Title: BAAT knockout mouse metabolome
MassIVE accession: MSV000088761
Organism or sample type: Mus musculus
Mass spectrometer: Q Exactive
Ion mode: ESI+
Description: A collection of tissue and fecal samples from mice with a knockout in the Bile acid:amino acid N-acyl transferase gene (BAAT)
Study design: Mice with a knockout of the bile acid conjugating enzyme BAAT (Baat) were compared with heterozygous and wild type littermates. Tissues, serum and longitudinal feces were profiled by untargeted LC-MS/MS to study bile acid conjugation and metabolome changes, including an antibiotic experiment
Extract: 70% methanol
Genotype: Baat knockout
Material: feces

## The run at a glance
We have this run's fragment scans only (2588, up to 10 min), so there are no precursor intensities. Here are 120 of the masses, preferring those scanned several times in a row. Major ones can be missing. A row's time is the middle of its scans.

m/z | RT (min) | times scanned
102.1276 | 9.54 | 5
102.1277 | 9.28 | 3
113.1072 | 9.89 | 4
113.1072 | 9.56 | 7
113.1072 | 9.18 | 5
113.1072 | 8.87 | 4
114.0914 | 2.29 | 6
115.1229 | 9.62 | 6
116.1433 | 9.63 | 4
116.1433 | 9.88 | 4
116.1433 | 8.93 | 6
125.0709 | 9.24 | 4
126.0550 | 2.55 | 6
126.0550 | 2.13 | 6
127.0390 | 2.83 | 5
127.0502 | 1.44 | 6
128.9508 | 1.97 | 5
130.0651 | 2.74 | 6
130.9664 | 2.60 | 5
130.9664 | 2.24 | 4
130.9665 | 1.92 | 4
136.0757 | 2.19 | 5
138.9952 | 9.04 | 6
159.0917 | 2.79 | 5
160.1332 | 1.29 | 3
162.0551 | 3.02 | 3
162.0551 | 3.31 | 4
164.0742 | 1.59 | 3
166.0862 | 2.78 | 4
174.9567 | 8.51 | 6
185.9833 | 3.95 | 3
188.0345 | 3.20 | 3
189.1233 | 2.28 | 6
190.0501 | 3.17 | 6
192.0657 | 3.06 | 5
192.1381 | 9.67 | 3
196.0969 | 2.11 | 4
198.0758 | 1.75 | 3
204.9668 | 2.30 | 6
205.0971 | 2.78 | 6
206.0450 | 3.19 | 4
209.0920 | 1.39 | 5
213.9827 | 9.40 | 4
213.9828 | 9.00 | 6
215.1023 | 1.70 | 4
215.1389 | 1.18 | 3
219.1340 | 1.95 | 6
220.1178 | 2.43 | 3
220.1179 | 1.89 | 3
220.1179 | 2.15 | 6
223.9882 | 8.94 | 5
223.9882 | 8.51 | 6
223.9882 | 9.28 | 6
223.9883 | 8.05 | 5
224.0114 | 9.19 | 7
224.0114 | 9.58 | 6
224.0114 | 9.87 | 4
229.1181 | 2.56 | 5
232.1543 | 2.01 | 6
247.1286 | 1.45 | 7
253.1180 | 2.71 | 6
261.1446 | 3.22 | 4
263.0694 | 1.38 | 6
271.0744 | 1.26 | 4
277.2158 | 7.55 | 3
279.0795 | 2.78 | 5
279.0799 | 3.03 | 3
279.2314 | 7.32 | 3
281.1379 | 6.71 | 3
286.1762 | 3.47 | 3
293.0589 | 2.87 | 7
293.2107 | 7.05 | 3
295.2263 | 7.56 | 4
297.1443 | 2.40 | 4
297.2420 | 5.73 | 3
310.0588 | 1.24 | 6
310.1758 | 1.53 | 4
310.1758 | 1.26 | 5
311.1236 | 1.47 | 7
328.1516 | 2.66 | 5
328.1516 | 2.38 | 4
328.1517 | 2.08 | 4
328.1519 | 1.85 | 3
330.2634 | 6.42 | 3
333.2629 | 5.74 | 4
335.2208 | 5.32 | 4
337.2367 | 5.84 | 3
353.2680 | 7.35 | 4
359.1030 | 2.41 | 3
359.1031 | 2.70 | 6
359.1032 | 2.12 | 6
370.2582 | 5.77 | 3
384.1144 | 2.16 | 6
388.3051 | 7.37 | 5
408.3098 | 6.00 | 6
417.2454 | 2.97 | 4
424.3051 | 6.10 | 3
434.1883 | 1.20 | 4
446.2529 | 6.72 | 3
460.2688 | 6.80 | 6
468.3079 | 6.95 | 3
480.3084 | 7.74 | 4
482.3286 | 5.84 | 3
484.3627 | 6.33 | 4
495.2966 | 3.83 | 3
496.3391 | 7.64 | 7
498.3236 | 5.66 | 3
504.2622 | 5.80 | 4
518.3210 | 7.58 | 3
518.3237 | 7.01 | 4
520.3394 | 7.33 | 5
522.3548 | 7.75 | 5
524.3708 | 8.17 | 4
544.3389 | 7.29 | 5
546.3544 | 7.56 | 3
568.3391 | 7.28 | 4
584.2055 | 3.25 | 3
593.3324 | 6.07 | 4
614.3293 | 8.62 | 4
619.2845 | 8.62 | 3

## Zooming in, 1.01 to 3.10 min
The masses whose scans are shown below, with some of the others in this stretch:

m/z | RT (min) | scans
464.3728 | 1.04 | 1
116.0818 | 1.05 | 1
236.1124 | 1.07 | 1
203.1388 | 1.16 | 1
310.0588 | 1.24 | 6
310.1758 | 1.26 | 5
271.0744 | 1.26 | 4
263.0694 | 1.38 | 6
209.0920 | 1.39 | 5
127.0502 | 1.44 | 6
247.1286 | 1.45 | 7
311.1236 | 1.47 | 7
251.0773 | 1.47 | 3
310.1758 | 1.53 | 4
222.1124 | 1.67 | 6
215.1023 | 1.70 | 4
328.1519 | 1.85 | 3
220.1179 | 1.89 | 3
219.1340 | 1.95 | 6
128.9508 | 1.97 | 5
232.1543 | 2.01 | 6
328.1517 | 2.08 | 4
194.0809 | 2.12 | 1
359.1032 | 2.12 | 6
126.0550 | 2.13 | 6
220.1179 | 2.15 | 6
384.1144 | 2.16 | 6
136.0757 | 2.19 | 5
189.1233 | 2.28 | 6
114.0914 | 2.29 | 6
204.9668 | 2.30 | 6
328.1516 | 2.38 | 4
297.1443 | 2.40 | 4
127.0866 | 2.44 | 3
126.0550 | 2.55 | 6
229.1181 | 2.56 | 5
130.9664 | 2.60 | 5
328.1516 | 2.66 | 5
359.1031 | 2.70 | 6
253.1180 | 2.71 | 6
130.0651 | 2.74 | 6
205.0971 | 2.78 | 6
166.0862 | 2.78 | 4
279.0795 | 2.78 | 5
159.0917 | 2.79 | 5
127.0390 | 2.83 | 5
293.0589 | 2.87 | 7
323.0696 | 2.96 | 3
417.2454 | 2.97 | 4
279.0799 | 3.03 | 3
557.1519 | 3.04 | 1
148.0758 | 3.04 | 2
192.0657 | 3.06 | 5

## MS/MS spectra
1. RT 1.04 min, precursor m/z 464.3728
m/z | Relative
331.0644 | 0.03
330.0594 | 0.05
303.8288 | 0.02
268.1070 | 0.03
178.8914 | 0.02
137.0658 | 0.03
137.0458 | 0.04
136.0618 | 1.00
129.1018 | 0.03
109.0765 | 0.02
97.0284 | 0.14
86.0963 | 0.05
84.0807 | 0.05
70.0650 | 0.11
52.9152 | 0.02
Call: By mass alone: 136.0618 C5H6N5+, 97.0284 C5H5O2+, 86.0963 C5H12N+, 70.0650 C4H8N+. Often a marker: 136.0618 (protonated adenine); isomers are possible.

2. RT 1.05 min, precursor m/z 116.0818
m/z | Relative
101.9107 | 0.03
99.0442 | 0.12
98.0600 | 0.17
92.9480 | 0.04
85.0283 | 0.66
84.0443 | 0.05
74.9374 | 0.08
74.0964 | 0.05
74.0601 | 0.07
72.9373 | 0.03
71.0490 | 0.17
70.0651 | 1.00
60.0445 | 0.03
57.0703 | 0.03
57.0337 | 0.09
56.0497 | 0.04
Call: Ion C4H10N3O+, likely [M+H]+ of C4H9N3O; structure open.

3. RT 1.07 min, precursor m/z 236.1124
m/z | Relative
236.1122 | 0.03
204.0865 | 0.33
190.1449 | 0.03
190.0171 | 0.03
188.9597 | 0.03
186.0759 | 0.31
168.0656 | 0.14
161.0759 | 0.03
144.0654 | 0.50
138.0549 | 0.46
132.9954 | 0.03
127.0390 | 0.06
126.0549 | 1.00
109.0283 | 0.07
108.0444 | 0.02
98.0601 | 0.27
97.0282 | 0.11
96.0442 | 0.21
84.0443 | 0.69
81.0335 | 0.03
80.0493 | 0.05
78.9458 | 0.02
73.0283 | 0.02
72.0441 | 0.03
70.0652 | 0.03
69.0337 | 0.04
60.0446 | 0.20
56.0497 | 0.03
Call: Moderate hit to Methyl 2-acetamido-2-deoxy-beta-D-glucopyranoside, COC1OC(CO)C(O)C(O)C1NC(C)=O; C9H17NO6 as [M+H]+. The formula is firmer than the structure.
Fragment ions: 84.0443 C4H6NO+; 96.0442 C5H6NO+; 126.0549 C6H8NO2+; 138.0549 C7H8NO2+; 144.0654 C6H10NO3+ loss of C3H8O3; 168.0656 C8H10NO3+; 186.0759 C8H12NO4+; 204.0865 C8H14NO5+ loss of CH4O; 236.1122 C9H18NO6+ (precursor)

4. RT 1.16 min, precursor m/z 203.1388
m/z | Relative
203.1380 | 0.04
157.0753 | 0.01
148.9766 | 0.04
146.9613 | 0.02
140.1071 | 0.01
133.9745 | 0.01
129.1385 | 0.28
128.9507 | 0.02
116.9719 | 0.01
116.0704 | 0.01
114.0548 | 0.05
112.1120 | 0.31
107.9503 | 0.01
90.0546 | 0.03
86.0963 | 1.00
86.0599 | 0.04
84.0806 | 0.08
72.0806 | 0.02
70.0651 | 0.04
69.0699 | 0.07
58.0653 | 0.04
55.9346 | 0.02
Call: Ion C9H19N2O3+, likely [M+H]+ of C9H18N2O3; structure open. This scan alone may not settle the call. Confidence 0.93.
Fragment ions: 58.0653 C3H8N+; 69.0699 C5H9+; 70.0651 C4H8N+; 84.0806 C5H10N+; 86.0599 C4H8NO+; 86.0963 C5H12N+; 112.1120 C7H14N+ loss of C2H5NO3; 114.0548 C5H8NO2+ loss of C4H11NO; 129.1385 C7H17N2+ loss of C2H2O3; 203.1380 C9H19N2O3+ (precursor)
Chance of each structure for C9H18N2O3 [M+H]+: Ala-Leu, CC(C)CC(NC(=O)C(C)N)C(=O)O: 0.17; Ala-Ile, CCC(C)C(NC(=O)C(C)N)C(=O)O: 0.16; something else: 0.67

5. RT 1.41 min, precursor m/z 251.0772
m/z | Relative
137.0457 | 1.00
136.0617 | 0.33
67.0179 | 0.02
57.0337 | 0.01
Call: Ion C10H11N4O4+, likely [M+H]+ of C10H10N4O4; structure open. Confidence 0.95.
Fragment ions: 137.0457 C5H5N4O+

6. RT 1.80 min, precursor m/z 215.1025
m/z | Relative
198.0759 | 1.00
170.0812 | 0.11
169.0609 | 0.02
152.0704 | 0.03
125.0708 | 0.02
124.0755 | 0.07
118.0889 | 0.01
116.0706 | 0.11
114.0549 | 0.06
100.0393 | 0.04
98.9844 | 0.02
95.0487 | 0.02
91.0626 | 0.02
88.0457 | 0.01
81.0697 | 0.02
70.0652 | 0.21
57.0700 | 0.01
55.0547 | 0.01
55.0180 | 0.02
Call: Ion C9H15N2O4+, likely [M+H]+ of C9H14N2O4; structure open. Confidence 0.98. Likely class: Carboxylic acids and derivatives.
Fragment ions: 70.0652 C4H8N+; 100.0393 C4H6NO2+; 114.0549 C5H8NO2+; 116.0706 C5H10NO2+ loss of C4H5NO2; 124.0755 C7H10NO+ loss of C2H5NO3; 170.0812 C8H12NO3+ loss of CH3NO; 198.0759 C9H12NO4+ loss of NH3
Chance of each structure for C9H14N2O4 [M+H]+: NC(=O)CCC(=O)N1CCCC1C(=O)O (in silico): 0.22; something else: 0.78

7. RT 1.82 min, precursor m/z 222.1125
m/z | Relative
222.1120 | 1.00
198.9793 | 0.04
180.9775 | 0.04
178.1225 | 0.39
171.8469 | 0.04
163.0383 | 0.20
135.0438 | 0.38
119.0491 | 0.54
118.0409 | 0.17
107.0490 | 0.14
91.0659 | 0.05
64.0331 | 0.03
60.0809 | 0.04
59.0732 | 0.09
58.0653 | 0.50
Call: The ion is C12H16NO3+. Confidence 1.00.
Fragment ions: 58.0653 C3H8N+; 60.0809 C3H10N+; 107.0490 C7H7O+; 118.0409 C8H6O+•; 119.0491 C8H7O+; 135.0438 C8H7O2+ loss of C4H9NO; 163.0383 C9H7O3+ loss of C3H9N; 178.1225 C11H16NO+ loss of CO2; 222.1120 C12H16NO3+ (precursor)

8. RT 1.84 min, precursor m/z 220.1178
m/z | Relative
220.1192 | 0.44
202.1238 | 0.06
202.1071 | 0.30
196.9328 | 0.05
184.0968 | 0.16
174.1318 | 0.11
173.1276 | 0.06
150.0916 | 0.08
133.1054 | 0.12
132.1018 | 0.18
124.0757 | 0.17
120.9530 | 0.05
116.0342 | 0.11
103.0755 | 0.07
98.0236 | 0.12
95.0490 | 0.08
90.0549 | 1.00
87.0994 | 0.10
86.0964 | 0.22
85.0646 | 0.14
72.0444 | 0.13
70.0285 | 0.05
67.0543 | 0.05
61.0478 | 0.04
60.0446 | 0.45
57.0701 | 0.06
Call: C9H17NO5, [M+H]+: pantothenic acid or an isomer (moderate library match). CC(C)(CO)C(O)C(=O)NCCC(=O)O.
Fragment ions: 57.0701 C4H9+; 67.0543 C5H7+; 70.0285 C3H4NO+; 72.0444 C3H6NO+; 85.0646 C5H9O+; 86.0964 C5H12N+; 90.0549 C3H8NO2+; 95.0490 C6H7O+; 98.0236 C4H4NO2+; 103.0755 C5H11O2+; 116.0342 C4H6NO3+; 124.0757 C7H10NO+; 184.0968 C9H14NO3+ loss of 2 H2O; 202.1071 C9H16NO4+ loss of H2O; 220.1192 C9H18NO5+ (precursor)

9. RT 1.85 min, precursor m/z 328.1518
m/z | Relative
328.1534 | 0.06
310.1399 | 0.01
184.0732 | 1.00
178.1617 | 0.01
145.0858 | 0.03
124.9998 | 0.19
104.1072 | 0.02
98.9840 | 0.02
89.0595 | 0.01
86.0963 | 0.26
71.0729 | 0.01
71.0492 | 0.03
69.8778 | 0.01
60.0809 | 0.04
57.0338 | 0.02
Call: Ion C12H27NO7P+, likely [M+H]+ of C12H26NO7P; structure open. Confidence 0.87.
Fragment ions: 86.0963 C5H12N+; 124.9998 C2H6O4P+; 184.0732 C5H15NO4P+; 328.1534 C12H27NO7P+ (precursor)

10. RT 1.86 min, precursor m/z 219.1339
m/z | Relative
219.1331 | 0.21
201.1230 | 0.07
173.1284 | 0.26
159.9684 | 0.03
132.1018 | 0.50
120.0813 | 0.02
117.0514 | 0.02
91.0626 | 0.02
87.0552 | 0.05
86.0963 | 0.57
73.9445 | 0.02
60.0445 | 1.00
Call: Neutral formula C9H18N2O4 ([M+H]+); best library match Serylleucine, SMILES CC(C)CC(NC(=O)C(N)CO)C(=O)O. No standard was run, so an isomer is possible.
Fragment ions: 60.0445 C2H6NO+; 86.0963 C5H12N+; 87.0552 C3H7N2O+; 132.1018 C6H14NO2+ loss of C3H5NO2; 173.1284 C8H17N2O2+ loss of CH2O2; 201.1230 C9H17N2O3+ loss of H2O; 219.1331 C9H19N2O4+ (precursor)

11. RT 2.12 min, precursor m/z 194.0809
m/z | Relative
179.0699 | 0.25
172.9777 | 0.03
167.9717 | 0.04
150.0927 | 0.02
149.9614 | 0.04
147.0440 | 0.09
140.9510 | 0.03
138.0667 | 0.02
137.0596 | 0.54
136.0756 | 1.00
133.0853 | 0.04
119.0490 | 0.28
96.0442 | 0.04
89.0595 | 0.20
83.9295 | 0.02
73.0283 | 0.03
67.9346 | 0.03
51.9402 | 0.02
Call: The ion is C10H12NO3+. Confidence 0.96.
Fragment ions: 89.0595 C4H9O2+; 119.0490 C8H7O+ loss of C2H5NO2; 136.0756 C8H10NO+ loss of C2H2O2; 137.0596 C8H9O2+ loss of C2H3NO; 147.0440 C9H7O2+ loss of CH5NO

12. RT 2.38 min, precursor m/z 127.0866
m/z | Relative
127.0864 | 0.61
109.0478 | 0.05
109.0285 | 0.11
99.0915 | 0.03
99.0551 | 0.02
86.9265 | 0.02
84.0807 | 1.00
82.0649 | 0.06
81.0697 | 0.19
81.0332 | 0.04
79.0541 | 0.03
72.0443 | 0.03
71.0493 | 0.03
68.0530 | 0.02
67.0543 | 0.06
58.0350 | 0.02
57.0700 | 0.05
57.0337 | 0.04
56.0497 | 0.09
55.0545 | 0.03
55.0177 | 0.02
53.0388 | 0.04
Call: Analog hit: a known compound | C=CC(=O)NC(=O)C1CCCCN1 | [M+H]+ | delta -56.0262 | -C3H4O. Formula C6H10N2O, [M+H]+. The link is tentative.
Fragment ions: 55.0545 C4H7+ loss of C2H4N2O; 56.0497 C3H6N+ loss of C3H5NO; 67.0543 C5H7+ loss of CH4N2O; 72.0443 C3H6NO+ loss of C3H5N; 82.0649 C5H8N+ loss of CH3NO; 84.0807 C5H10N+ loss of HNCO; 99.0551 C4H7N2O+ loss of C2H4; 99.0915 C5H11N2+ loss of CO; 127.0864 C6H11N2O+ (precursor)

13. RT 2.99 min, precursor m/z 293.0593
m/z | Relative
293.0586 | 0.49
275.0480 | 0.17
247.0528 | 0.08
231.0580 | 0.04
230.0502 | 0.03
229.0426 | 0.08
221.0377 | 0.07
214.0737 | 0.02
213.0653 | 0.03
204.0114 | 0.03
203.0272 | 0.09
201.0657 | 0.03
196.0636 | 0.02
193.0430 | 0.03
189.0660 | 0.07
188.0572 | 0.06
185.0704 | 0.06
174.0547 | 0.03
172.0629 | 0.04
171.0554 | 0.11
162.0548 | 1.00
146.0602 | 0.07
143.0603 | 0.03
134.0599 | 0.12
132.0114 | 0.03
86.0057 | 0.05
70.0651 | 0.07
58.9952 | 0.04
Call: The ion is C13H13N2O4S+. Confidence 0.95.
Fragment ions: 70.0651 C4H8N+; 86.0057 C3H4NS+; 134.0599 C8H8NO+; 146.0602 C9H8NO+; 162.0548 C9H8NO2+; 171.0554 C10H7N2O+; 185.0704 C11H9N2O+; 189.0660 C10H9N2O2+; 203.0272 C10H7N2OS+ loss of C3H6O3; 221.0377 C10H9N2O2S+ loss of C3H4O2; 229.0426 C12H9N2OS+ loss of CH2O2 + H2O; 231.0580 C12H11N2OS+ loss of CH2O3; 247.0528 C12H11N2O2S+ loss of CH2O2; 275.0480 C13H11N2O3S+ loss of H2O; 293.0586 C13H13N2O4S+ (precursor)
Chance of each structure for C13H12N2O4S [M+H]+: O=C(O)C1CSC(C(O)c2c[nH]c3ccc(O)cc23)=N1 (in silico): 0.10; something else: 0.90

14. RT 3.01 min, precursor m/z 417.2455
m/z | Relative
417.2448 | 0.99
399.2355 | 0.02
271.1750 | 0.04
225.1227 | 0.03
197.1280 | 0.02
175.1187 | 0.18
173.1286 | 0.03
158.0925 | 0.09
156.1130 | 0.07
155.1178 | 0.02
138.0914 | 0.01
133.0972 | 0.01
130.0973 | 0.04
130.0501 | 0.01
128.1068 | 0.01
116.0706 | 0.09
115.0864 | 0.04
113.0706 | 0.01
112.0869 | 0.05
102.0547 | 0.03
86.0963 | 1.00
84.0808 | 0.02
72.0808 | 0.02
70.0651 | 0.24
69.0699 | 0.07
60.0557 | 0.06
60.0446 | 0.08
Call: Ion C17H33N6O6+, likely [M+H]+ of C17H32N6O6; structure open. Confidence 1.00.
Fragment ions: 60.0446 C2H6NO+; 69.0699 C5H9+; 70.0651 C4H8N+; 86.0963 C5H12N+; 112.0869 C5H10N3+; 115.0864 C5H11N2O+; 116.0706 C5H10NO2+; 156.1130 C7H14N3O+; 158.0925 C6H12N3O2+; 175.1187 C6H15N4O2+; 417.2448 C17H33N6O6+ (precursor)

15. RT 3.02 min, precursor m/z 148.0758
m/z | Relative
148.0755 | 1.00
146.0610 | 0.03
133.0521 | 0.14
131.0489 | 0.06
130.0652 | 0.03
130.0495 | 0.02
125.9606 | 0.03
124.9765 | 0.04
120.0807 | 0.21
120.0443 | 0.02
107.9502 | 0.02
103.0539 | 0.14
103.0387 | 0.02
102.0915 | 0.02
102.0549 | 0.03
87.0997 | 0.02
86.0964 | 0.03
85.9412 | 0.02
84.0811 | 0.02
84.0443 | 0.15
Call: Ion C9H10NO+, likely [M+H]+ of C9H9NO; structure open. Confidence 0.92.
Fragment ions: 84.0443 C4H6NO+ loss of C5H4; 103.0539 C8H7+ loss of CH3NO; 120.0443 C7H6NO+ loss of C2H4; 120.0807 C8H10N+ loss of CO; 130.0652 C9H8N+ loss of H2O; 131.0489 C9H7O+ loss of NH3; 133.0521 C8H7NO+•; 148.0755 C9H10NO+ (precursor)
Chance of each structure for C9H9NO [M+H]+: 3-methyl-2-oxindole, CC1C(O)=Nc2ccccc21: 0.11; something else: 0.89

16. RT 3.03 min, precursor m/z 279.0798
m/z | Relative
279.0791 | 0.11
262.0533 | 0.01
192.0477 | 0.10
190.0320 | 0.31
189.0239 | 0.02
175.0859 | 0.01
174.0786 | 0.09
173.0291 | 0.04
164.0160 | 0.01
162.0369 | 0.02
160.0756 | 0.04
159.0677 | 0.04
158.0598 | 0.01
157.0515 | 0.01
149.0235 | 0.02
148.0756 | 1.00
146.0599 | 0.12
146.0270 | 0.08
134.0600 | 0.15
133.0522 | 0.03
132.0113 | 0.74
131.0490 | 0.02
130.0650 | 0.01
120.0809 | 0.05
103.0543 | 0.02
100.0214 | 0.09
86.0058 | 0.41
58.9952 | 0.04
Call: The ion is C13H15N2O3S+. Confidence 0.96.
Fragment ions: 86.0058 C3H4NS+; 100.0214 C4H6NS+; 120.0809 C8H10N+; 132.0113 C4H6NO2S+; 134.0600 C8H8NO+; 146.0270 C5H8NO2S+; 146.0599 C9H8NO+; 148.0756 C9H10NO+; 160.0756 C10H10NO+; 190.0320 C10H8NOS+ loss of C3H7NO2; 192.0477 C10H10NOS+ loss of C3H5NO2; 279.0791 C13H15N2O3S+ (precursor)

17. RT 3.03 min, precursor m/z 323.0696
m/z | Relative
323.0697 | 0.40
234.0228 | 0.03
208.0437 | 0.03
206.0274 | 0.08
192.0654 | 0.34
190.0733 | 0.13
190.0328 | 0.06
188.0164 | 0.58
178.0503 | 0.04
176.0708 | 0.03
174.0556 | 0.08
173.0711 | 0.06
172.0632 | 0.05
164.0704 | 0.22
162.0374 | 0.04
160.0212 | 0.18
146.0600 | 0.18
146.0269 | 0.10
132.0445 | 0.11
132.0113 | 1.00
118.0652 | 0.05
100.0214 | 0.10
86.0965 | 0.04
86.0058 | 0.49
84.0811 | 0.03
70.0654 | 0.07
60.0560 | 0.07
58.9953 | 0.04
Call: The ion is C14H15N2O5S+. Confidence 0.91.
Fragment ions: 58.9953 C2H3S+; 70.0654 C4H8N+; 86.0058 C3H4NS+; 100.0214 C4H6NS+; 118.0652 C8H8N+; 132.0113 C4H6NO2S+; 132.0445 C8H6NO+; 146.0269 C5H8NO2S+; 146.0600 C9H8NO+; 160.0212 C9H6NS+; 164.0704 C9H10NO2+; 173.0711 C10H9N2O+; 174.0556 C10H8NO2+; 188.0164 C10H6NOS+; 190.0328 C10H8NOS+; 190.0733 C10H10N2O2+•; 192.0654 C10H10NO3+; 206.0274 C10H8NO2S+; 323.0697 C14H15N2O5S+ (precursor)

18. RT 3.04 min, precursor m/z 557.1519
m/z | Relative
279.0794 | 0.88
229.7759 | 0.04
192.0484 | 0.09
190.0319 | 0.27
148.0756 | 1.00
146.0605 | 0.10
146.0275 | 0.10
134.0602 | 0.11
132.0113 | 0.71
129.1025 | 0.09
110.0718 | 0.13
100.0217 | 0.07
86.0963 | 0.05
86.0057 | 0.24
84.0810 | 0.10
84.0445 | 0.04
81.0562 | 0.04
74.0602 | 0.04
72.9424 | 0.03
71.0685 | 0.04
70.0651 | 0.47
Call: Tentatively O=C(O)C1CSC(Cc2c[nH]c3ccc(O)cc23)N1 (C13H14N2O3S, [2M+H]+). Another ion of the same compound would help confirm this. Confidence 0.55.
Fragment ions: 70.0651 C4H8N+; 84.0445 C4H6NO+; 84.0810 C5H10N+; 86.0057 C3H4NS+; 86.0963 C5H12N+; 100.0217 C4H6NS+; 110.0718 C5H8N3+; 129.1025 C6H13N2O+; 132.0113 C4H6NO2S+; 134.0602 C8H8NO+; 146.0275 C5H8NO2S+; 146.0605 C9H8NO+; 148.0756 C9H10NO+; 190.0319 C10H8NOS+

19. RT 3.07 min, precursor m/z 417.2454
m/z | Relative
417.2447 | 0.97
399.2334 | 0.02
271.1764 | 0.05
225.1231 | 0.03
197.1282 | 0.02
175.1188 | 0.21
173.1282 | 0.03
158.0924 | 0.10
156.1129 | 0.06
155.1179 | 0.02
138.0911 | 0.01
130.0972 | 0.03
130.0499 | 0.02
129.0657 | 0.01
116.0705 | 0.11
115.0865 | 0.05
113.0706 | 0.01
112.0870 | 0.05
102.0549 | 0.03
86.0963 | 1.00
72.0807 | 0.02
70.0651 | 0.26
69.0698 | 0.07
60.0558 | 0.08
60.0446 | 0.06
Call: Ion C17H33N6O6+, likely [M+H]+ of C17H32N6O6; structure open. Confidence 1.00. Likely class: Polypeptides.
Fragment ions: 60.0446 C2H6NO+; 69.0698 C5H9+; 70.0651 C4H8N+; 86.0963 C5H12N+; 112.0870 C5H10N3+; 115.0865 C5H11N2O+; 116.0705 C5H10NO2+; 156.1129 C7H14N3O+; 158.0924 C6H12N3O2+; 175.1188 C6H15N4O2+; 271.1764 C12H23N4O3+; 417.2447 C17H33N6O6+ (precursor)

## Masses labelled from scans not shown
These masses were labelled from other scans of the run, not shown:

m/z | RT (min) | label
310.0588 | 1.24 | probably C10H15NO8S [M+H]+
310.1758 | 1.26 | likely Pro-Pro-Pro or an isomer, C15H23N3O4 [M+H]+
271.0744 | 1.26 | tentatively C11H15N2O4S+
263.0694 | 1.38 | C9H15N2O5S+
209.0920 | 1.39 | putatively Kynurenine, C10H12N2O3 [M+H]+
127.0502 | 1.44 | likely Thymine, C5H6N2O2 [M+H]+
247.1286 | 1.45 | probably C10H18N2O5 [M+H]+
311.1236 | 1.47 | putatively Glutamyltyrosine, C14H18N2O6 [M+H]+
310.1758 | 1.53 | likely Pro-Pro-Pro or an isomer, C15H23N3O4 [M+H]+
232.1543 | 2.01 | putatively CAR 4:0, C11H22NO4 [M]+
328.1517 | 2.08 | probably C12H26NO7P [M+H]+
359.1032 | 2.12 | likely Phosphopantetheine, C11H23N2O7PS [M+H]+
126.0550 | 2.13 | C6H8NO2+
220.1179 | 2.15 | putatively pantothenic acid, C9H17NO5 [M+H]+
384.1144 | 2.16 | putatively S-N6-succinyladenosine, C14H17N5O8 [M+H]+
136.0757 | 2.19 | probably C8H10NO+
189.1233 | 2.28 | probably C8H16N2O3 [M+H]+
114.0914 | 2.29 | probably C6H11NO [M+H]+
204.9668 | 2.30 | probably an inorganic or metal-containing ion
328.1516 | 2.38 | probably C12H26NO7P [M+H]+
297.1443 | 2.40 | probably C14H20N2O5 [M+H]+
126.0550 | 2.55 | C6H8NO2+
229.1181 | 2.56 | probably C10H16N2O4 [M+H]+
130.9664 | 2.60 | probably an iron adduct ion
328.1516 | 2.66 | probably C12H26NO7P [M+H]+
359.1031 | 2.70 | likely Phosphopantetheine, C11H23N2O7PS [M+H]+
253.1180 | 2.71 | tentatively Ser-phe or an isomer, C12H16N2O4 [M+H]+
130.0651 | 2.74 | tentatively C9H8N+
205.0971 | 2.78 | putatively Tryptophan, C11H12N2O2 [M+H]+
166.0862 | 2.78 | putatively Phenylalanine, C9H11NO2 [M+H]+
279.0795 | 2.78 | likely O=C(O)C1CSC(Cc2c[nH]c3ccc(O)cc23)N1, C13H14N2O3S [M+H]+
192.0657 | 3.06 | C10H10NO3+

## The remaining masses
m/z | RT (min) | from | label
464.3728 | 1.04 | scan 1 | unknown
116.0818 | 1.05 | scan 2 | probably C4H9N3O [M+H]+
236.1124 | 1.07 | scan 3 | tentatively Methyl 2-acetamido-2-deoxy-beta-D-glucopyranoside or an isomer, C9H17NO6 [M+H]+
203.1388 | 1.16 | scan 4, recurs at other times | probably C9H18N2O3 [M+H]+ (perhaps background, or a peak's tail)
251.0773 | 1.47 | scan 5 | probably C10H10N4O4 [M+H]+
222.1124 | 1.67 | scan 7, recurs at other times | C12H16NO3+ (perhaps background, or a peak's tail)
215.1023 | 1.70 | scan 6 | probably C9H14N2O4 [M+H]+
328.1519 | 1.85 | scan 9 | probably C12H26NO7P [M+H]+
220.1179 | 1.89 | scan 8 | tentatively pantothenic acid or an isomer, C9H17NO5 [M+H]+
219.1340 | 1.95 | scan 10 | putatively Serylleucine or an isomer, C9H18N2O4 [M+H]+
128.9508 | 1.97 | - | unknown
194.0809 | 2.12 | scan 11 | C10H12NO3+
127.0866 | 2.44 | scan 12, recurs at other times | probably C6H10N2O [M+H]+ (perhaps background, or a peak's tail)
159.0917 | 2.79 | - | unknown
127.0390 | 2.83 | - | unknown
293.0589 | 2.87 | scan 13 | C13H13N2O4S+
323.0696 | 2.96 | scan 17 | C14H15N2O5S+
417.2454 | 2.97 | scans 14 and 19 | probably C17H32N6O6 [M+H]+
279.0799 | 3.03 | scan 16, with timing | probably [M+H]+ of the molecule that gives 557.1519 (tentatively O=C(O)C1CSC(Cc2c[nH]c3ccc(O)cc23)N1)
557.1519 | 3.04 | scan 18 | tentatively O=C(O)C1CSC(Cc2c[nH]c3ccc(O)cc23)N1, C13H14N2O3S [2M+H]+
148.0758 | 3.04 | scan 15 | probably C9H9NO [M+H]+

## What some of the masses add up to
- At 3.04 min, 2 masses probably come from one molecule, tentatively O=C(O)C1CSC(Cc2c[nH]c3ccc(O)cc23)N1 (C13H14N2O3S): 557.1519 [2M+H]+ and 279.0799 [M+H]+.